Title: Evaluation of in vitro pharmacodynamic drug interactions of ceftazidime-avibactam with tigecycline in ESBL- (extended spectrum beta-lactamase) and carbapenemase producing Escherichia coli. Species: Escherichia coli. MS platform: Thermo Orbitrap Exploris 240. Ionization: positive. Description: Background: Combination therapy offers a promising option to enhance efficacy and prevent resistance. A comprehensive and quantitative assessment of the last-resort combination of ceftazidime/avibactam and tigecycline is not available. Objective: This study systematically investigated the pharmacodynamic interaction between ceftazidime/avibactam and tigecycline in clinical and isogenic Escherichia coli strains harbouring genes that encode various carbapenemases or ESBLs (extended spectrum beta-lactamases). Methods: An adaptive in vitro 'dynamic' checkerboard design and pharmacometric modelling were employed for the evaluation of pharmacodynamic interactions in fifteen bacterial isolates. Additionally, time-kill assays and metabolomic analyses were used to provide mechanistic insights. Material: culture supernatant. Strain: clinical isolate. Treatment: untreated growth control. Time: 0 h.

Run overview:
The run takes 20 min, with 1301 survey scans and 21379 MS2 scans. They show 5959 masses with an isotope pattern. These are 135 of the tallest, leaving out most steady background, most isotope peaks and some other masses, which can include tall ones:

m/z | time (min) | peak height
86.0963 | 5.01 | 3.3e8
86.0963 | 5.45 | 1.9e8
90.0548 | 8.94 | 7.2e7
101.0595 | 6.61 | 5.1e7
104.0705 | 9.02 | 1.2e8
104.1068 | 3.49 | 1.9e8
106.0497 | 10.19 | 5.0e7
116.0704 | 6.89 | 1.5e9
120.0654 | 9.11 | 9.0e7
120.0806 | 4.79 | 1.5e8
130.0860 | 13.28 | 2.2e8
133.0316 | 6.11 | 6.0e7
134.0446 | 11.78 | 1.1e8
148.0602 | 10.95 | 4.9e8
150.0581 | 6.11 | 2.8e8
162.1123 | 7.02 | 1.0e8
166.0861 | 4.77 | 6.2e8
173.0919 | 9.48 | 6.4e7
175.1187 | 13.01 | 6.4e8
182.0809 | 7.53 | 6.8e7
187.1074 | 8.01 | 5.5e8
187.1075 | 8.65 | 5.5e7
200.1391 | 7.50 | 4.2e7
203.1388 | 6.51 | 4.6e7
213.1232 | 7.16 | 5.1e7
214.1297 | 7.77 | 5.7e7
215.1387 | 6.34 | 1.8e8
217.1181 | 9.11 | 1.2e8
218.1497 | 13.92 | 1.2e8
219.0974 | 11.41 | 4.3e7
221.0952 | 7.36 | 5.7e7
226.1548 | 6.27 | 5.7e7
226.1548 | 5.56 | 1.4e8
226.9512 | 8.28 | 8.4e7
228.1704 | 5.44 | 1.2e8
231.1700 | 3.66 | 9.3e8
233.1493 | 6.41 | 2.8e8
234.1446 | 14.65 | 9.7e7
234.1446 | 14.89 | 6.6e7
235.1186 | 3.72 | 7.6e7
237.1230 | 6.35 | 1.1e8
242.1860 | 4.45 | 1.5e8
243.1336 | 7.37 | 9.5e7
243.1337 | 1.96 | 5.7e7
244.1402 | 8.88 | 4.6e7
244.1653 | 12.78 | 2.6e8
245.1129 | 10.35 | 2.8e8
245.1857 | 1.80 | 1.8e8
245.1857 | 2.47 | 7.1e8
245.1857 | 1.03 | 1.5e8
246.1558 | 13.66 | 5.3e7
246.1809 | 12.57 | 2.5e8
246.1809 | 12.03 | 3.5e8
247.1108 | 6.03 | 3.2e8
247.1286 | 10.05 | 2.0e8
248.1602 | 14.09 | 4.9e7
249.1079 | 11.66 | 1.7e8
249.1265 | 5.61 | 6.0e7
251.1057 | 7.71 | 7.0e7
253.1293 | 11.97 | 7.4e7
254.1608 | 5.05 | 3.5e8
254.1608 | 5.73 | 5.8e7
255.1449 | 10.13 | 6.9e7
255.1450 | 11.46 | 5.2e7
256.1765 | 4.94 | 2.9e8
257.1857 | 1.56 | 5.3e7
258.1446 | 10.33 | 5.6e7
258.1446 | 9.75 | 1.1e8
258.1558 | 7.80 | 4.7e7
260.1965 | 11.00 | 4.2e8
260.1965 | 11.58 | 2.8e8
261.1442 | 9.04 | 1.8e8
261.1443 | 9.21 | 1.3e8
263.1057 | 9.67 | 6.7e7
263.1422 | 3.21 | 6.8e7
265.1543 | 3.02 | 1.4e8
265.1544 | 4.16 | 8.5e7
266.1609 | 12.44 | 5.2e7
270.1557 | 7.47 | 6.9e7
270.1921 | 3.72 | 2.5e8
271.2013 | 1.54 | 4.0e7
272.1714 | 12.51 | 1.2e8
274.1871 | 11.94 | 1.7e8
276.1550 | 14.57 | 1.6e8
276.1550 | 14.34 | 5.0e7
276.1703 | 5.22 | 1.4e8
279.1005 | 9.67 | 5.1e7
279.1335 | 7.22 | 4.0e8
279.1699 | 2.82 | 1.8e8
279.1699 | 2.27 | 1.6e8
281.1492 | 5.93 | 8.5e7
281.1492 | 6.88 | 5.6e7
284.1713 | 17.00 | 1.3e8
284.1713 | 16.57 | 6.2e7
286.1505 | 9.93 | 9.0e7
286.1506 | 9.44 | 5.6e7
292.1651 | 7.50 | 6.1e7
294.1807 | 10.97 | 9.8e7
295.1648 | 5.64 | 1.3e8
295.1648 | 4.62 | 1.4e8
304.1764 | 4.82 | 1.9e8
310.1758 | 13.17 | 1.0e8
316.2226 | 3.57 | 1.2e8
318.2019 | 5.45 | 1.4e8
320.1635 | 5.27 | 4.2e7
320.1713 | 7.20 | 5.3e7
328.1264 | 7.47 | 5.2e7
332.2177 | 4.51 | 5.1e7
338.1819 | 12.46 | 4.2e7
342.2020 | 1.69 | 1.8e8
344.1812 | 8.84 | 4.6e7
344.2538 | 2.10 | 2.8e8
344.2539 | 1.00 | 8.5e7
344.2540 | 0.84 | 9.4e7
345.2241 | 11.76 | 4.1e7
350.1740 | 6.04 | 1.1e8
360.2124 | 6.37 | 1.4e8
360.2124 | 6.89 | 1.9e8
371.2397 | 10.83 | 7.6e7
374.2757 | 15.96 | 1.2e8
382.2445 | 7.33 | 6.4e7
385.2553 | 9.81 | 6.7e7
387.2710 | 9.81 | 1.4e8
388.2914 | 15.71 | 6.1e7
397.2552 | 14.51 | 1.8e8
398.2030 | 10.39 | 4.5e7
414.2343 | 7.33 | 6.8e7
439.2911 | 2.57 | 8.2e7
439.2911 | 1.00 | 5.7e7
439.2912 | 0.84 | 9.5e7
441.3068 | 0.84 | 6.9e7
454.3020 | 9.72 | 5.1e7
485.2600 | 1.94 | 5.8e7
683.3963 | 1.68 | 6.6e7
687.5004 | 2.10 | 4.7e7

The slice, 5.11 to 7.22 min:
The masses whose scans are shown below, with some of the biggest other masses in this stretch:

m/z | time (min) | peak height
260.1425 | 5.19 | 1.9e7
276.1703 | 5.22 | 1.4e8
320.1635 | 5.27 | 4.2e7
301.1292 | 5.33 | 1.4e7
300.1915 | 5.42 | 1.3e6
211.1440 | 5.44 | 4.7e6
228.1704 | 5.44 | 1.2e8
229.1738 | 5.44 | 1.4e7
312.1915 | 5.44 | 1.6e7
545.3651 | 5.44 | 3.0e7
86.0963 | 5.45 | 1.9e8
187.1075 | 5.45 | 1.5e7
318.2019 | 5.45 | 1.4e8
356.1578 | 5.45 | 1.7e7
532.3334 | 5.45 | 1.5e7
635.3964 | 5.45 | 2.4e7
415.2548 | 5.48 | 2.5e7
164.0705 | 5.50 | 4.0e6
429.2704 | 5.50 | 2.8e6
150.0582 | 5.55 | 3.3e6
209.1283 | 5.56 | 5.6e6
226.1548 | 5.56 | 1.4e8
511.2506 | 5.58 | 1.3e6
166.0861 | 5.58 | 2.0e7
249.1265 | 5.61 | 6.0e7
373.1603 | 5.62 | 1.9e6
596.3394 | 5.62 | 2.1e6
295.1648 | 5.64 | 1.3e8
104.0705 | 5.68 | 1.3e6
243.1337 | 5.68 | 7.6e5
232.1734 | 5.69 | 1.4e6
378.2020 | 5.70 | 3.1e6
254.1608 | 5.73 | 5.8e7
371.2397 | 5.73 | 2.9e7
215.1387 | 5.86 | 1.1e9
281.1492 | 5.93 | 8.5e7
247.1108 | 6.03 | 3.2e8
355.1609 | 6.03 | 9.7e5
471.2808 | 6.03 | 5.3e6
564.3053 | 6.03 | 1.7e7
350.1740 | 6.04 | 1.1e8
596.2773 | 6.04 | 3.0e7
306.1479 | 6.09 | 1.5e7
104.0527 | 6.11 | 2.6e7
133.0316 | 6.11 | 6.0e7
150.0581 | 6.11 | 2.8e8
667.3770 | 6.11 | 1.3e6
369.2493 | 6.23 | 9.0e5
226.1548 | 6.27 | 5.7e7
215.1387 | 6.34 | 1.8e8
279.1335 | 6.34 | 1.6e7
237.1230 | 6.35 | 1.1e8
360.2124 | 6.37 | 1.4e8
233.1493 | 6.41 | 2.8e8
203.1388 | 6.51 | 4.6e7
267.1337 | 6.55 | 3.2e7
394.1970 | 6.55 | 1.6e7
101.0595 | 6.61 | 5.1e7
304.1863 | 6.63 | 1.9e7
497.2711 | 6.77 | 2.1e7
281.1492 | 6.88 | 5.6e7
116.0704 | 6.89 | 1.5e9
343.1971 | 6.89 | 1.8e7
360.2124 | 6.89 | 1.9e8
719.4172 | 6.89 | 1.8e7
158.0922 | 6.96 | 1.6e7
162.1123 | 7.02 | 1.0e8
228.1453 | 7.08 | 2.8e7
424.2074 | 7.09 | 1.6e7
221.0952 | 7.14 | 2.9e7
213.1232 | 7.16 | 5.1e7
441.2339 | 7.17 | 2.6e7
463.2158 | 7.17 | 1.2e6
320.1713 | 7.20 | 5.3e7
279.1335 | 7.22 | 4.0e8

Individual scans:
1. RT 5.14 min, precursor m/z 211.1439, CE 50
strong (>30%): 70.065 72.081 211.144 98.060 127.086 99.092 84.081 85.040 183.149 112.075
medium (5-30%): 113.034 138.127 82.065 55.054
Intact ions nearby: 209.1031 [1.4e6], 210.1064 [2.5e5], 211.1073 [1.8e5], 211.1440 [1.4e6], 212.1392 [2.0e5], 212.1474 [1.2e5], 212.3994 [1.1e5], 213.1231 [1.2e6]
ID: C11H19N2O2+; most likely C11H18N2O2 as [M+H]+. No structure assigned. Class: Carboxylic acids and derivatives.
Assigned peaks:
- 55.054 = C4H7+
- 70.065 = C4H8N+
- 72.081 = C4H10N+
- 82.065 = C5H8N+
- 84.081 = C5H10N+
- 85.040 = C3H5N2O+
- 98.060 = C5H8NO+
- 99.092 = C5H11N2+
- 112.075 = C6H10NO+ (loss of C5H9NO)
- 113.034 = C4H5N2O2+ (loss of C7H14)
- 127.086 = C6H11N2O+ (loss of C5H8O)
- 138.127 = C9H16N+ (loss of C2H3NO2)
- 183.149 = C10H19N2O+ (loss of CO)
- 211.144 = C11H19N2O2+ precursor

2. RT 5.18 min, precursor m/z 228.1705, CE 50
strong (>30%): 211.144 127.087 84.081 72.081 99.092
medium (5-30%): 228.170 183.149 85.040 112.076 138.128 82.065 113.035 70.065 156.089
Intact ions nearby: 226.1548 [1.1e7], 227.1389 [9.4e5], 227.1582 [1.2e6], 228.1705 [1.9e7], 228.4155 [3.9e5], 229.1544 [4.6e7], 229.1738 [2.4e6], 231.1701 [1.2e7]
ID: Ion formula C11H22N3O2+; adduct and structure open. Class: Carboxylic acids and derivatives.
Structure candidates for C11H21N3O2 [M+H]+, most likely first:
- 3-(4-aminobutyl)-6-propan-2-ylpiperazine-2,5-dione, CC(C)C1NC(=O)C(CCCCN)NC1=O (in silico) (0.10)
- not listed (0.90)
Assigned peaks:
- 70.065 = C4H8N+
- 72.081 = C4H10N+
- 82.065 = C5H8N+
- 84.081 = C5H10N+
- 85.040 = C3H5N2O+
- 99.092 = C5H11N2+
- 112.076 = C6H10NO+
- 113.035 = C4H5N2O2+
- 127.087 = C6H11N2O+
- 138.128 = C9H16N+ (loss of C2H6N2O2)
- 183.149 = C10H19N2O+ (loss of CH3NO)
- 211.144 = C11H19N2O2+ (loss of NH3)
- 228.170 = C11H22N3O2+ precursor

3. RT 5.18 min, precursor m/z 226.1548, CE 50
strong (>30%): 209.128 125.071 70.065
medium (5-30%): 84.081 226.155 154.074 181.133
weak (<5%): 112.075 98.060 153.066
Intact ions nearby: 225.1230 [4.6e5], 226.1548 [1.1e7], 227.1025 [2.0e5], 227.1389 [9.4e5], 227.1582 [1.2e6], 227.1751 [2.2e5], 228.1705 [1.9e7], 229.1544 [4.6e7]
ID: C11H20N3O2+; most likely C11H19N3O2 as [M+H]+. No structure assigned. Class: Carboxylic acids and derivatives.
Assigned peaks:
- 70.065 = C4H8N+
- 84.081 = C5H10N+
- 112.075 = C6H10NO+
- 125.071 = C6H9N2O+
- 154.074 = C7H10N2O2+•
- 181.133 = C10H17N2O+ (loss of CH3NO)
- 209.128 = C11H17N2O2+ (loss of NH3)
- 226.155 = C11H20N3O2+ precursor

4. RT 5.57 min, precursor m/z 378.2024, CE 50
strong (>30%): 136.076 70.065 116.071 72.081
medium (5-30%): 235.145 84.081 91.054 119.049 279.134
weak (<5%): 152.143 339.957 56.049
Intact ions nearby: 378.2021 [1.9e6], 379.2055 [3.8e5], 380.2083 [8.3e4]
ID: Tentatively Val-Tyr-Pro, CC(C)C(N)C(=O)NC(Cc1ccc(O)cc1)C(=O)N1CCCC1C(=O)O or a related isomer (C19H27N3O5, [M+H]+). Class: Carboxylic acids and derivatives.
Assigned peaks:
- 70.065 = C4H8N+
- 72.081 = C4H10N+
- 84.081 = C5H10N+
- 91.054 = C7H7+
- 116.071 = C5H10NO2+
- 119.049 = C8H7O+
- 136.076 = C8H10NO+
- 152.143 = C10H18N+
- 279.134 = C14H19N2O4+ (loss of C5H9NO)

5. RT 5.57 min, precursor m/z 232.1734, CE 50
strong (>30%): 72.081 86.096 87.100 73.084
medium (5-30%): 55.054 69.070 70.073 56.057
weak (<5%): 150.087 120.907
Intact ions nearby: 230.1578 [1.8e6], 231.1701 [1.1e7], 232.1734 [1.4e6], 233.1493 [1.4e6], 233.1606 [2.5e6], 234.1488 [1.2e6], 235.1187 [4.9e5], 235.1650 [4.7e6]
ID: Tentatively ValylIsoleucine, CCC(C)C(NC(=O)C(N)C(C)C)C(=O)O or a related isomer (C11H22N2O3, [M+H]+). Class: Carboxylic acids and derivatives. The selected precursor is its M+1 isotope peak.

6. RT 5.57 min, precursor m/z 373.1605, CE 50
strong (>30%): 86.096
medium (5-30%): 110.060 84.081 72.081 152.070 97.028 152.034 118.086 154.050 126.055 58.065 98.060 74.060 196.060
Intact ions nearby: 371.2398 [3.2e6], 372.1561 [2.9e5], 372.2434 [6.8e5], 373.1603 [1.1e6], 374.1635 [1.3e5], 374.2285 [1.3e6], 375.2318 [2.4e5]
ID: Low-mass fragments fit 154.050 C7H8NO3+, 152.070 C8H10NO2+, 126.055 C6H8NO2+, 118.086 C5H12NO2+, 110.060 C6H8NO+, 98.060 C5H8NO+, 97.028 C5H5O2+, 86.096 C5H12N+, 84.081 C5H10N+, 74.060 C3H8NO+, 72.081 C4H10N+, 58.065 C3H8N+.

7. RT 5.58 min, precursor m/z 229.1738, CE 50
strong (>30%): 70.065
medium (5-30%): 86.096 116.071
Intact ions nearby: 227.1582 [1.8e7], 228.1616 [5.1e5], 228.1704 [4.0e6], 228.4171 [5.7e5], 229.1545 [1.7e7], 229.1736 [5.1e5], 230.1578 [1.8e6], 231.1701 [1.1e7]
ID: Tentative composition C11H22N3O2+. The selected precursor is its M+1 isotope peak. The spectrum may be mixed.

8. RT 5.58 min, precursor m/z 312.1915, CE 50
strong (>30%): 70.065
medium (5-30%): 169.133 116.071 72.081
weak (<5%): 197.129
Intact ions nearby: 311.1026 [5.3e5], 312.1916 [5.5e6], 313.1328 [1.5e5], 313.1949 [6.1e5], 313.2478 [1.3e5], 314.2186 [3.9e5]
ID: Tentatively Pro-Val-Pro, CC(C)C(NC(=O)C1CCCN1)C(=O)N1CCCC1C(=O)O or a related isomer (C15H25N3O4, [M+H]+). Class: Carboxylic acids and derivatives.
Assigned peaks:
- 70.065 = C4H8N+
- 72.081 = C4H10N+
- 116.071 = C5H10NO2+
- 169.133 = C9H17N2O+

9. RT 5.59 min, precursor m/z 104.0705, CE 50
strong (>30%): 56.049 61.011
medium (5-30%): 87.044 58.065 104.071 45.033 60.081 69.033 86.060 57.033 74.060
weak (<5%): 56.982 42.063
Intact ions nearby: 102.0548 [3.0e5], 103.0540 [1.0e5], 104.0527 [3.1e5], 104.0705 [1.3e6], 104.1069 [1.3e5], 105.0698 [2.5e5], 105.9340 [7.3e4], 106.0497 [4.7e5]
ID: C4H10NO2+; most likely C4H9NO2 as [M+H]+. No structure assigned.
Structure candidates for C4H9NO2 [M+H]+, most likely first:
- (3-aminooxetan-3-yl)methanol, NC1(CO)COC1 (0.11)
- not listed (0.89)
Assigned peaks:
- 45.033 = C2H5O+ (loss of C2H5NO)
- 56.049 = C3H6N+ (loss of CH4O2)
- 57.033 = C3H5O+ (loss of CH5NO)
- 58.065 = C3H8N+ (loss of CH2O2)
- 60.081 = C3H10N+ (loss of CO2)
- 69.033 = C4H5O+ (loss of H2O + NH3)
- 74.060 = C3H8NO+ (loss of CH2O)
- 86.060 = C4H8NO+ (loss of H2O)
- 87.044 = C4H7O2+ (loss of NH3)
- 104.071 = C4H10NO2+ precursor

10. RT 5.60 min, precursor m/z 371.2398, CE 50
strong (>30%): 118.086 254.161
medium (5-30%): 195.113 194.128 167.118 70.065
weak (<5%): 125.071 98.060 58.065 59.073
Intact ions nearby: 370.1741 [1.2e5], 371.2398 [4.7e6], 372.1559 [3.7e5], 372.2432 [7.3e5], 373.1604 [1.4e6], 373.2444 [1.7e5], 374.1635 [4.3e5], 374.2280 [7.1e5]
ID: Ranked ion formulas (unconfirmed): C16H31N6O4+, score 0.59. Top candidate: [M+H]+ of C16H30N6O4. Under C16H31N6O4+: peaks explained: 254.161 C11H20N5O2+, 195.113 C10H15N2O2+, 194.128 C10H16N3O+, 167.118 C9H15N2O+, 125.071 C6H9N2O+, 118.086 C5H12NO2+, 98.060 C5H8NO+, 70.065 C4H8N+, 58.065 C3H8N+.

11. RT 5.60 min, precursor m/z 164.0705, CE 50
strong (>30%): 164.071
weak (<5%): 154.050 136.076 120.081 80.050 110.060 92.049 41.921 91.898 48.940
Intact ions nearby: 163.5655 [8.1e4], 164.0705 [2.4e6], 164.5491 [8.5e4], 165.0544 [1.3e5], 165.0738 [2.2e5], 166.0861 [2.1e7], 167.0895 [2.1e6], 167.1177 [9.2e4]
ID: Tentative composition C9H10NO2+.
Structure candidates for C9H11NO3 [M+H-H2O]+, most likely first:
- 1-ethyl-6-methyl-4-oxopyridine-3-carboxylic acid, CCn1cc(C(=O)O)c(=O)cc1C (0.14)
- not listed (0.86)
Assigned peaks:
- 80.050 = C5H6N+ (loss of C4H4O2)
- 92.049 = C6H6N+ (loss of C3H4O2)
- 110.060 = C6H8NO+ (loss of C3H2O)
- 120.081 = C8H10N+ (loss of CO2)
- 136.076 = C8H10NO+ (loss of CO)
- 164.071 = C9H10NO2+ precursor

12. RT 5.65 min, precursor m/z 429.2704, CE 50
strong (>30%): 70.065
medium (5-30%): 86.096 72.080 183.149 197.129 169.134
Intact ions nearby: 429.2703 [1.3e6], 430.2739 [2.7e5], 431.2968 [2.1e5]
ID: C20H37N4O6+; most likely C20H36N4O6 as [M+H]+. No structure assigned. Class: Polypeptides.
Structure candidates for C20H36N4O6 [M+H]+, most likely first:
- CCC(C)C(NC(=O)C1CCCN1C(=O)C(N)C(C)C)C(=O)NC(C(=O)O)C(C)O (in silico) (0.08)
- CC(C)CC(NC(=O)C1CCCN1C(=O)C(N)C(C)C)C(=O)NC(C(=O)O)C(C)O (in silico) (0.04)
- not listed (0.88)
Assigned peaks:
- 70.065 = C4H8N+
- 72.080 = C4H10N+
- 86.096 = C5H12N+
- 169.134 = C9H17N2O+
- 183.149 = C10H19N2O+
- 197.129 = C10H17N2O2+

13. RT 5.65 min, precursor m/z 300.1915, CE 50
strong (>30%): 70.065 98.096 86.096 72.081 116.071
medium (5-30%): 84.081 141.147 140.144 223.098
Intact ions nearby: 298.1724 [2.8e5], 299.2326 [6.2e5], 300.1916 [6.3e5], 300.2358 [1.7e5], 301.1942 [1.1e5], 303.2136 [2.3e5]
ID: C14H26N3O4+; most likely C14H25N3O4 as [M+H]+. No structure assigned. Class: Carboxylic acids and derivatives.
Structure candidates for C14H25N3O4 [M+H]+, most likely first:
- Leu-Ala-Pro, CC(C)CC(N)C(=O)NC(C)C(=O)N1CCCC1C(=O)O (0.08)
- Ala-Leu-Pro, CC(C)CC(NC(=O)C(C)N)C(=O)N1CCCC1C(=O)O (0.04)
- Ala-Ile-Pro, CCC(C)C(NC(=O)C(C)N)C(=O)N1CCCC1C(=O)O (0.03)
- not listed (0.85)
Assigned peaks:
- 70.065 = C4H8N+
- 72.081 = C4H10N+
- 84.081 = C5H10N+
- 86.096 = C5H12N+
- 98.096 = C6H12N+
- 116.071 = C5H10NO2+
- 140.144 = C9H18N+

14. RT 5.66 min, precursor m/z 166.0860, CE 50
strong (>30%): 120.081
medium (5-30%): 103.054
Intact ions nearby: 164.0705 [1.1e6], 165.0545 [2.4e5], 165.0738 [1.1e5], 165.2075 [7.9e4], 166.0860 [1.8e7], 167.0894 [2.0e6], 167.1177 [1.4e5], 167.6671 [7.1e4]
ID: Neutral formula C9H11NO2 ([M+H]+); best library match Phenylalanine, SMILES c1cccc(CC(N)C(=O)O)c1. No standard was run, so an isomer is possible. Class: Organic acids and derivatives > Carboxylic acids and derivatives.
Assigned peaks:
- 103.054 = C8H7+ (loss of CH5NO2)
- 120.081 = C8H10N+ (loss of CH2O2)

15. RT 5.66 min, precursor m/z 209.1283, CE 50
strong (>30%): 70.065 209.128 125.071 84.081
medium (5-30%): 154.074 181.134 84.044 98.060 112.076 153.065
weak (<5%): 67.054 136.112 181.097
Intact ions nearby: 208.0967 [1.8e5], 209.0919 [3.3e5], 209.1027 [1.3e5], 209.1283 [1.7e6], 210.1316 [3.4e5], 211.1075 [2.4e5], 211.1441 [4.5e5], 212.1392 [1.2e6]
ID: This mass peaks at the same time as that of scan 3, and the two masses fit one molecule, C11H19N3O2, as [M+H]+ there and [M+H-NH3]+ here. The ion is then C11H17N2O2+.
Assigned peaks:
- 70.065 = C4H8N+
- 84.044 = C4H6NO+
- 84.081 = C5H10N+
- 98.060 = C5H8NO+
- 112.076 = C6H10NO+ (loss of C5H7NO)
- 125.071 = C6H9N2O+ (loss of C5H8O)
- 153.065 = C7H9N2O2+ (loss of C4H8)
- 154.074 = C7H10N2O2+•
- 181.134 = C10H17N2O+ (loss of CO)
- 209.128 = C11H17N2O2+ precursor

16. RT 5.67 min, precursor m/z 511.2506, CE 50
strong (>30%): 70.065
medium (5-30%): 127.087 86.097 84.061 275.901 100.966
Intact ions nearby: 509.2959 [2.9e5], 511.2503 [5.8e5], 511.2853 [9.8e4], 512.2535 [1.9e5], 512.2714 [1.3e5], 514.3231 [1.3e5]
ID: Ion formula C22H35N6O8+; adduct and structure open. Class: Polypeptides.
Assigned peaks:
- 70.065 = C4H8N+
- 86.097 = C5H12N+
- 127.087 = C6H11N2O+

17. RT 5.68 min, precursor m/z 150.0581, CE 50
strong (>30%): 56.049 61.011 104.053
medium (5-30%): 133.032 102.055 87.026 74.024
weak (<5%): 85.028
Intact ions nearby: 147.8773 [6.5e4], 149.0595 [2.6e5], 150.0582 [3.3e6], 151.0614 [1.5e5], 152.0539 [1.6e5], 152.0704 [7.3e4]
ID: [M+H]+, C5H11NO2S, C(N)(CCSC)C(=O)O, Methionine [level 2]. Class: Organic acids and derivatives > Carboxylic acids and derivatives.
Assigned peaks:
- 56.049 = C3H6N+ (loss of C2H6O2S)
- 61.011 = C2H5S+ (loss of C3H7NO2)
- 74.024 = C2H4NO2+ (loss of C3H8S)
- 85.028 = C4H5O2+
- 87.026 = C4H7S+ (loss of CH5NO2)
- 102.055 = C4H8NO2+ (loss of CH4S)
- 104.053 = C4H10NS+ (loss of CH2O2)
- 133.032 = C5H9O2S+ (loss of NH3)

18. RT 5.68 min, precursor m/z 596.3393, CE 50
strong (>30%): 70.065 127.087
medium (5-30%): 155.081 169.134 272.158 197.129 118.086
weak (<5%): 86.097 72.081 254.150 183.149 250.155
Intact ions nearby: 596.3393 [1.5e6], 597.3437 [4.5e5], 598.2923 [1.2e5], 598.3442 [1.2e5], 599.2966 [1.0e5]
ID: C27H46N7O8+; most likely C27H45N7O8 as [M+H]+. No structure assigned. Class: Polypeptides.
Structure candidates for C27H45N7O8 [M+H]+, most likely first:
- CC(C)CC(NC(=O)C1CCCN1C(=O)CN)C(=O)NCC(=O)N1CCCC1C(=O)NC(C(=O)NCC(=O)O)C(C)C (in silico) (0.10)
- not listed (0.90)
Assigned peaks:
- 70.065 = C4H8N+
- 72.081 = C4H10N+
- 86.097 = C5H12N+
- 118.086 = C5H12NO2+
- 127.087 = C6H11N2O+
- 155.081 = C7H11N2O2+
- 169.134 = C9H17N2O+
- 197.129 = C10H17N2O2+
- 254.150 = C12H20N3O3+

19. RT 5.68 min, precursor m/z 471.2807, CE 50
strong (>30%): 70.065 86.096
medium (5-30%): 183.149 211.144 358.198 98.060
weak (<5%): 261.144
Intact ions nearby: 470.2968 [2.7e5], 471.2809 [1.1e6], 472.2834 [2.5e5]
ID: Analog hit: diprotin A | CCC(C)C(N)C(=O)N1CCCC1C(=O)NC(C(=O)O)C(C)CC | [M+H]+ | delta +129.0426 | +C5H7NO3. So [M+H]+ of C22H38N4O7. The link is tentative.
Assigned peaks:
- 70.065 = C4H8N+
- 86.096 = C5H12N+
- 98.060 = C5H8NO+
- 183.149 = C10H19N2O+
- 211.144 = C11H19N2O2+
- 261.144 = C11H21N2O5+

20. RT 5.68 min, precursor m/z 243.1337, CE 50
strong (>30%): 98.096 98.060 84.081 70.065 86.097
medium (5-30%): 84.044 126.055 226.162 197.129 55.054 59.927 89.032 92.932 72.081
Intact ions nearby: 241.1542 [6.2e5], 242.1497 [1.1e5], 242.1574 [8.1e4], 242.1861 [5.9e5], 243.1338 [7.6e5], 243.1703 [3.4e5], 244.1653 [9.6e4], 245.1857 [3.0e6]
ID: Ion formula C11H19N2O4+; adduct and structure open. May be an in-source fragment.
Assigned peaks:
- 55.054 = C4H7+
- 70.065 = C4H8N+
- 72.081 = C4H10N+
- 84.044 = C4H6NO+
- 84.081 = C5H10N+
- 86.097 = C5H12N+
- 98.060 = C5H8NO+
- 98.096 = C6H12N+
- 126.055 = C6H8NO2+
- 197.129 = C10H17N2O2+ (loss of CH2O2)

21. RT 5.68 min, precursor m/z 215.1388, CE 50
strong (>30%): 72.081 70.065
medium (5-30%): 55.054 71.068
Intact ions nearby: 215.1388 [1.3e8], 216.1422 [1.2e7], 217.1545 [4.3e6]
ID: Ion formula C10H19N2O3+; adduct and structure open. Class: Carboxylic acids and derivatives.
Assigned peaks:
- 55.054 = C4H7+
- 70.065 = C4H8N+
- 72.081 = C4H10N+

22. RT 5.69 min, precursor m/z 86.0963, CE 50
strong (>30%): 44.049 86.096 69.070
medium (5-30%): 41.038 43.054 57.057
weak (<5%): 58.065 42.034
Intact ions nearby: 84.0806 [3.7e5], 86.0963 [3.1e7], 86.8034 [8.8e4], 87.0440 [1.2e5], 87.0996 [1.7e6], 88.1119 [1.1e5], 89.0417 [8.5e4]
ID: Ion formula C5H12N+; adduct and structure open. May be an in-source fragment.
Assigned peaks:
- 41.038 = C3H5+ (loss of C2H7N)
- 42.034 = C2H4N+ (loss of C3H8)
- 43.054 = C3H7+ (loss of C2H5N)
- 44.049 = C2H6N+ (loss of C3H6)
- 58.065 = C3H8N+ (loss of C2H4)
- 69.070 = C5H9+ (loss of NH3)
- 86.096 = C5H12N+ precursor

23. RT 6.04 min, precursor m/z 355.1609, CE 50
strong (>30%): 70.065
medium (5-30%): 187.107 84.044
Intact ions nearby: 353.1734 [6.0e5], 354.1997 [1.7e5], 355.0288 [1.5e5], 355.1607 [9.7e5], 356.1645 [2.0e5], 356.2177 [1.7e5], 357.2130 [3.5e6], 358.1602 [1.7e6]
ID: C15H23N4O6+; most likely C15H22N4O6 as [M+H]+. No structure assigned.
Structure candidates for C15H22N4O6 [M+H]+, most likely first:
- CC(NC(=O)C1CCCN1C(=O)CNC(=O)C1CCC(=O)N1)C(=O)O (in silico) (0.14)
- Pglu-glu-pro-amide, NC(=O)C1CCCN1C(=O)C(CCC(=O)O)NC(=O)C1CCC(=O)N1 (0.04)
- not listed (0.82)
Assigned peaks:
- 70.065 = C4H8N+
- 84.044 = C4H6NO+
- 187.107 = C8H15N2O3+

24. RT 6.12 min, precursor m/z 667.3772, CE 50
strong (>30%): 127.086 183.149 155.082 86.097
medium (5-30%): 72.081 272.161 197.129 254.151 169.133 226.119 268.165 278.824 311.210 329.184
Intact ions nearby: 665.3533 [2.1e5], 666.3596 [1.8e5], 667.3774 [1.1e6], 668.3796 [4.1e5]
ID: Ion formula C30H51N8O9+; adduct and structure open. Class: Polypeptides.
Assigned peaks:
- 72.081 = C4H10N+
- 86.097 = C5H12N+
- 127.086 = C6H11N2O+
- 155.082 = C7H11N2O2+
- 169.133 = C9H17N2O+
- 183.149 = C10H19N2O+
- 197.129 = C10H17N2O2+
- 226.119 = C10H16N3O3+
- 268.165 = C13H22N3O3+

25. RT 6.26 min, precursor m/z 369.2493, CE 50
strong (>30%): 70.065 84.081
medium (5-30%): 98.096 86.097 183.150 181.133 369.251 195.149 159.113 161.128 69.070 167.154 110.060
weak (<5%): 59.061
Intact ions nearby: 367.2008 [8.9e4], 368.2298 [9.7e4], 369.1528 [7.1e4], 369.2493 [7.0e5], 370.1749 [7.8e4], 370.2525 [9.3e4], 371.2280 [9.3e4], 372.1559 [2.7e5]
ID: Tentative composition C18H33N4O4+.
Assigned peaks:
- 69.070 = C5H9+
- 70.065 = C4H8N+
- 84.081 = C5H10N+
- 86.097 = C5H12N+
- 98.096 = C6H12N+
- 110.060 = C6H8NO+
- 159.113 = C7H15N2O2+
- 161.128 = C7H17N2O2+
- 167.154 = C10H19N2+
- 181.133 = C10H17N2O+
- 183.150 = C10H19N2O+
- 195.149 = C11H19N2O+
- 369.251 = C18H33N4O4+ precursor

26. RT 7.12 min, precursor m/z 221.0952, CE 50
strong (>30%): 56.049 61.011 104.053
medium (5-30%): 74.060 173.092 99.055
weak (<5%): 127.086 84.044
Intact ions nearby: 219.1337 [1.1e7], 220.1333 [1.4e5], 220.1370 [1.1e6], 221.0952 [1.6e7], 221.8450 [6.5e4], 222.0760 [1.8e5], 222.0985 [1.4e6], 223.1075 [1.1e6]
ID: C8H17N2O3S+; most likely C8H16N2O3S as [M+H]+. No structure assigned. Class: Carboxylic acids and derivatives.
Structure candidates for C8H16N2O3S [M+H]+, most likely first:
- H-Met-Ala-OH, CSCCC(N)C(=O)NC(C)C(=O)O (0.43)
- Alanyl-methionine, CSCCC(NC(=O)C(C)N)C(=O)O (0.21)
- not listed (0.36)
Assigned peaks:
- 56.049 = C3H6N+
- 61.011 = C2H5S+
- 74.060 = C3H8NO+
- 99.055 = C4H7N2O+
- 104.053 = C4H10NS+
- 173.092 = C7H13N2O3+ (loss of CH4S)

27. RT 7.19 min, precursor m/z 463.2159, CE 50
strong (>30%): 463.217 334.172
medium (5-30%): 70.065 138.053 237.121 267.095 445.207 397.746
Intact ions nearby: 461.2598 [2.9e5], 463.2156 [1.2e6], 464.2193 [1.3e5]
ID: C20H32N4NaO7+; most likely C20H32N4O7 as [M+Na]+. No structure assigned. Class: Polypeptides.
Structure candidates for C20H32N4O7 [M+Na]+, most likely first:
- CC(C)C(NC(=O)C1CCCN1)C(=O)N1CCCC1C(=O)NC(CCC(=O)O)C(=O)O (in silico) (0.05)
- CC(C)C(N)C(=O)N1CCCC1C(=O)N1CCCC1C(=O)NC(CCC(=O)O)C(=O)O (in silico) (0.04)
- CC(C)C(NC(=O)C1CCCN1C(=O)C(N)CCC(=O)O)C(=O)N1CCCC1C(=O)O (in silico) (0.03)
- not listed (0.88)
Assigned peaks:
- 70.065 = C4H8N+
- 138.053 = C5H9NNaO2+
- 237.121 = C10H18N2NaO3+
- 267.095 = C10H16N2NaO5+
- 463.217 = C20H32N4NaO7+ precursor

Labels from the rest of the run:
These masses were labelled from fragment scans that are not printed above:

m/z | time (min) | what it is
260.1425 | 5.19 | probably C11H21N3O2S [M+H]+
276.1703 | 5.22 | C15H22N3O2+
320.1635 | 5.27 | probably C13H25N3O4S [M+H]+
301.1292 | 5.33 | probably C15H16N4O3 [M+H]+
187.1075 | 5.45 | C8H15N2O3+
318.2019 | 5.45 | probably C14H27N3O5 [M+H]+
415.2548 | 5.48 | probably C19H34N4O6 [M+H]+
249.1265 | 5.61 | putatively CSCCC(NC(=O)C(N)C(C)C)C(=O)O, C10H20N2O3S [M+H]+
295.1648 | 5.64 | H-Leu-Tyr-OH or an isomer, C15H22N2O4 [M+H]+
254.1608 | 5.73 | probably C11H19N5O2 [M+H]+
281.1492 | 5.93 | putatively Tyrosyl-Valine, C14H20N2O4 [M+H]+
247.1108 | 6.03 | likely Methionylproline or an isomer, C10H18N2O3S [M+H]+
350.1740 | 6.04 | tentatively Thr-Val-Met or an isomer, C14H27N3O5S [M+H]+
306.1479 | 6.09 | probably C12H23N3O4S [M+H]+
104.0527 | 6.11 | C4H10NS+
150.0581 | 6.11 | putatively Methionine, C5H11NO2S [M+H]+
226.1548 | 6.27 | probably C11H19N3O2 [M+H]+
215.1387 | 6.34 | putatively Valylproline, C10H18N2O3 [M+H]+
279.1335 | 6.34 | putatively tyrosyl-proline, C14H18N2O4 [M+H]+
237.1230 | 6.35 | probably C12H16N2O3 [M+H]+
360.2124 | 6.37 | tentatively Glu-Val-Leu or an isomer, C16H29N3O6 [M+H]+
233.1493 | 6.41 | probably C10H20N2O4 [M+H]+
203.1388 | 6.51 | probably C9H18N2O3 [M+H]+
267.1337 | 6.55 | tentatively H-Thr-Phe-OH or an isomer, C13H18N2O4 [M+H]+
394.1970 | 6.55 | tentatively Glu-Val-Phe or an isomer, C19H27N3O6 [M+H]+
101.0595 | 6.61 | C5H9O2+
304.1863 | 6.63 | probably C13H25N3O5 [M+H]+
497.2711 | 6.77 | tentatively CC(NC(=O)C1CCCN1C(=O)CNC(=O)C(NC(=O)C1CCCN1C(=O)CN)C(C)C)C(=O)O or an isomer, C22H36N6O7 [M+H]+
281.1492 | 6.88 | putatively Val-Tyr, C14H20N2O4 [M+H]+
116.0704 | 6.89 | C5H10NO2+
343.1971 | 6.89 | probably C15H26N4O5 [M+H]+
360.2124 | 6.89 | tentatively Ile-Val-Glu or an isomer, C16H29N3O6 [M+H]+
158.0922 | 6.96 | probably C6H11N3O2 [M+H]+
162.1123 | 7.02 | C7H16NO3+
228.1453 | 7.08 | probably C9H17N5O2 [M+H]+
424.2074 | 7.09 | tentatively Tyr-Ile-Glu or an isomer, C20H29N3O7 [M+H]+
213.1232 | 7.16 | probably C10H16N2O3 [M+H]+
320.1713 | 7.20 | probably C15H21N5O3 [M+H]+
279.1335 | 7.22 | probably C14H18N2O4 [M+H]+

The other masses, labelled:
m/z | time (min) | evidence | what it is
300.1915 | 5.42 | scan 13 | probably C14H25N3O4 [M+H]+
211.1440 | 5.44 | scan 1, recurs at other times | probably C11H18N2O2 [M+H]+ (perhaps background, or a peak's tail)
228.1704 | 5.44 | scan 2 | C11H22N3O2+
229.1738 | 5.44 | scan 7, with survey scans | probably an isotope peak of 228.1704
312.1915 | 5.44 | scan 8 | tentatively Pro-Val-Pro or an isomer, C15H25N3O4 [M+H]+
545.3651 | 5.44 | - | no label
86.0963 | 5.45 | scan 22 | C5H12N+
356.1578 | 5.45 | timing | probably [M+K]+ of the molecule that gives 318.2019 (C14H27N3O5)
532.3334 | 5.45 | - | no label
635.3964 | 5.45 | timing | probably [2M+H]+ of the molecule that gives 318.2019 (C14H27N3O5)
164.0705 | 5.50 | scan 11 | tentatively C9H10NO2+
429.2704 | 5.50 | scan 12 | probably C20H36N4O6 [M+H]+
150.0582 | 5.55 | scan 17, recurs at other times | putatively Methionine, C5H11NO2S [M+H]+ (perhaps background, or a peak's tail)
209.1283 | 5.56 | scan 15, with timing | probably [M+H-NH3]+ of the molecule that gives 226.1548 (C11H19N3O2)
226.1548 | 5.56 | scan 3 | probably C11H19N3O2 [M+H]+
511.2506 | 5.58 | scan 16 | C22H35N6O8+
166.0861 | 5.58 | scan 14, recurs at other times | putatively Phenylalanine, C9H11NO2 [M+H]+ (perhaps background, or a peak's tail)
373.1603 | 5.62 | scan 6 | no label
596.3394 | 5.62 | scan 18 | probably C27H45N7O8 [M+H]+
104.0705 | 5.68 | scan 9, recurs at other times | probably C4H9NO2 [M+H]+ (perhaps background, or a peak's tail)
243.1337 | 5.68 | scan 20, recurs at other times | C11H19N2O4+ (perhaps background, or a peak's tail)
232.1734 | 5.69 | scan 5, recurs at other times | perhaps an isotope peak of C11H23N2O3+ (perhaps background, or a peak's tail)
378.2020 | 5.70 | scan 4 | tentatively Val-Tyr-Pro or an isomer, C19H27N3O5 [M+H]+
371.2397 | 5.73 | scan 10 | no label
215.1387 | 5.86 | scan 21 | C10H19N2O3+
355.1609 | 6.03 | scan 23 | probably C15H22N4O6 [M+H]+
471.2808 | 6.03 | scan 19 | probably C22H38N4O7 [M+H]+
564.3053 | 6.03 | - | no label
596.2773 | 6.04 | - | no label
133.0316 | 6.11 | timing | probably [M+H-NH3]+ of the molecule that gives 150.0581 (putatively Methionine)
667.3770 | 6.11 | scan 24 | C30H51N8O9+
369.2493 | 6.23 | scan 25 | tentatively C18H33N4O4+
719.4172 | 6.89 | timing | probably [2M+H]+ of the molecule that gives 360.2124 (tentatively Ile-Val-Glu or an isomer)
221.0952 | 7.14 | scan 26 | probably C8H16N2O3S [M+H]+
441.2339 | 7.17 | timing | probably [M+H]+ of the molecule that gives 463.2158 (C20H32N4O7)
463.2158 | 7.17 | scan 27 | probably C20H32N4O7 [M+Na]+

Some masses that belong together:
- At 5.45 min, 3 masses probably come from one molecule, C14H27N3O5: 318.2019 [M+H]+, 356.1578 [M+K]+ and 635.3964 [2M+H]+.
- At 5.56 min, 2 masses probably come from one molecule, C11H19N3O2: 226.1548 [M+H]+ and 209.1283 [M+H-NH3]+.
- At 6.11 min, 2 masses probably come from one molecule, putatively Methionine (C5H11NO2S): 150.0581 [M+H]+ and 133.0316 [M+H-NH3]+.
- At 6.89 min, 2 masses probably come from one molecule, tentatively Ile-Val-Glu or an isomer (C16H29N3O6): 360.2124 [M+H]+ and 719.4172 [2M+H]+.
- At 7.17 min, 2 masses probably come from one molecule, C20H32N4O7: 463.2158 [M+Na]+ and 441.2339 [M+H]+.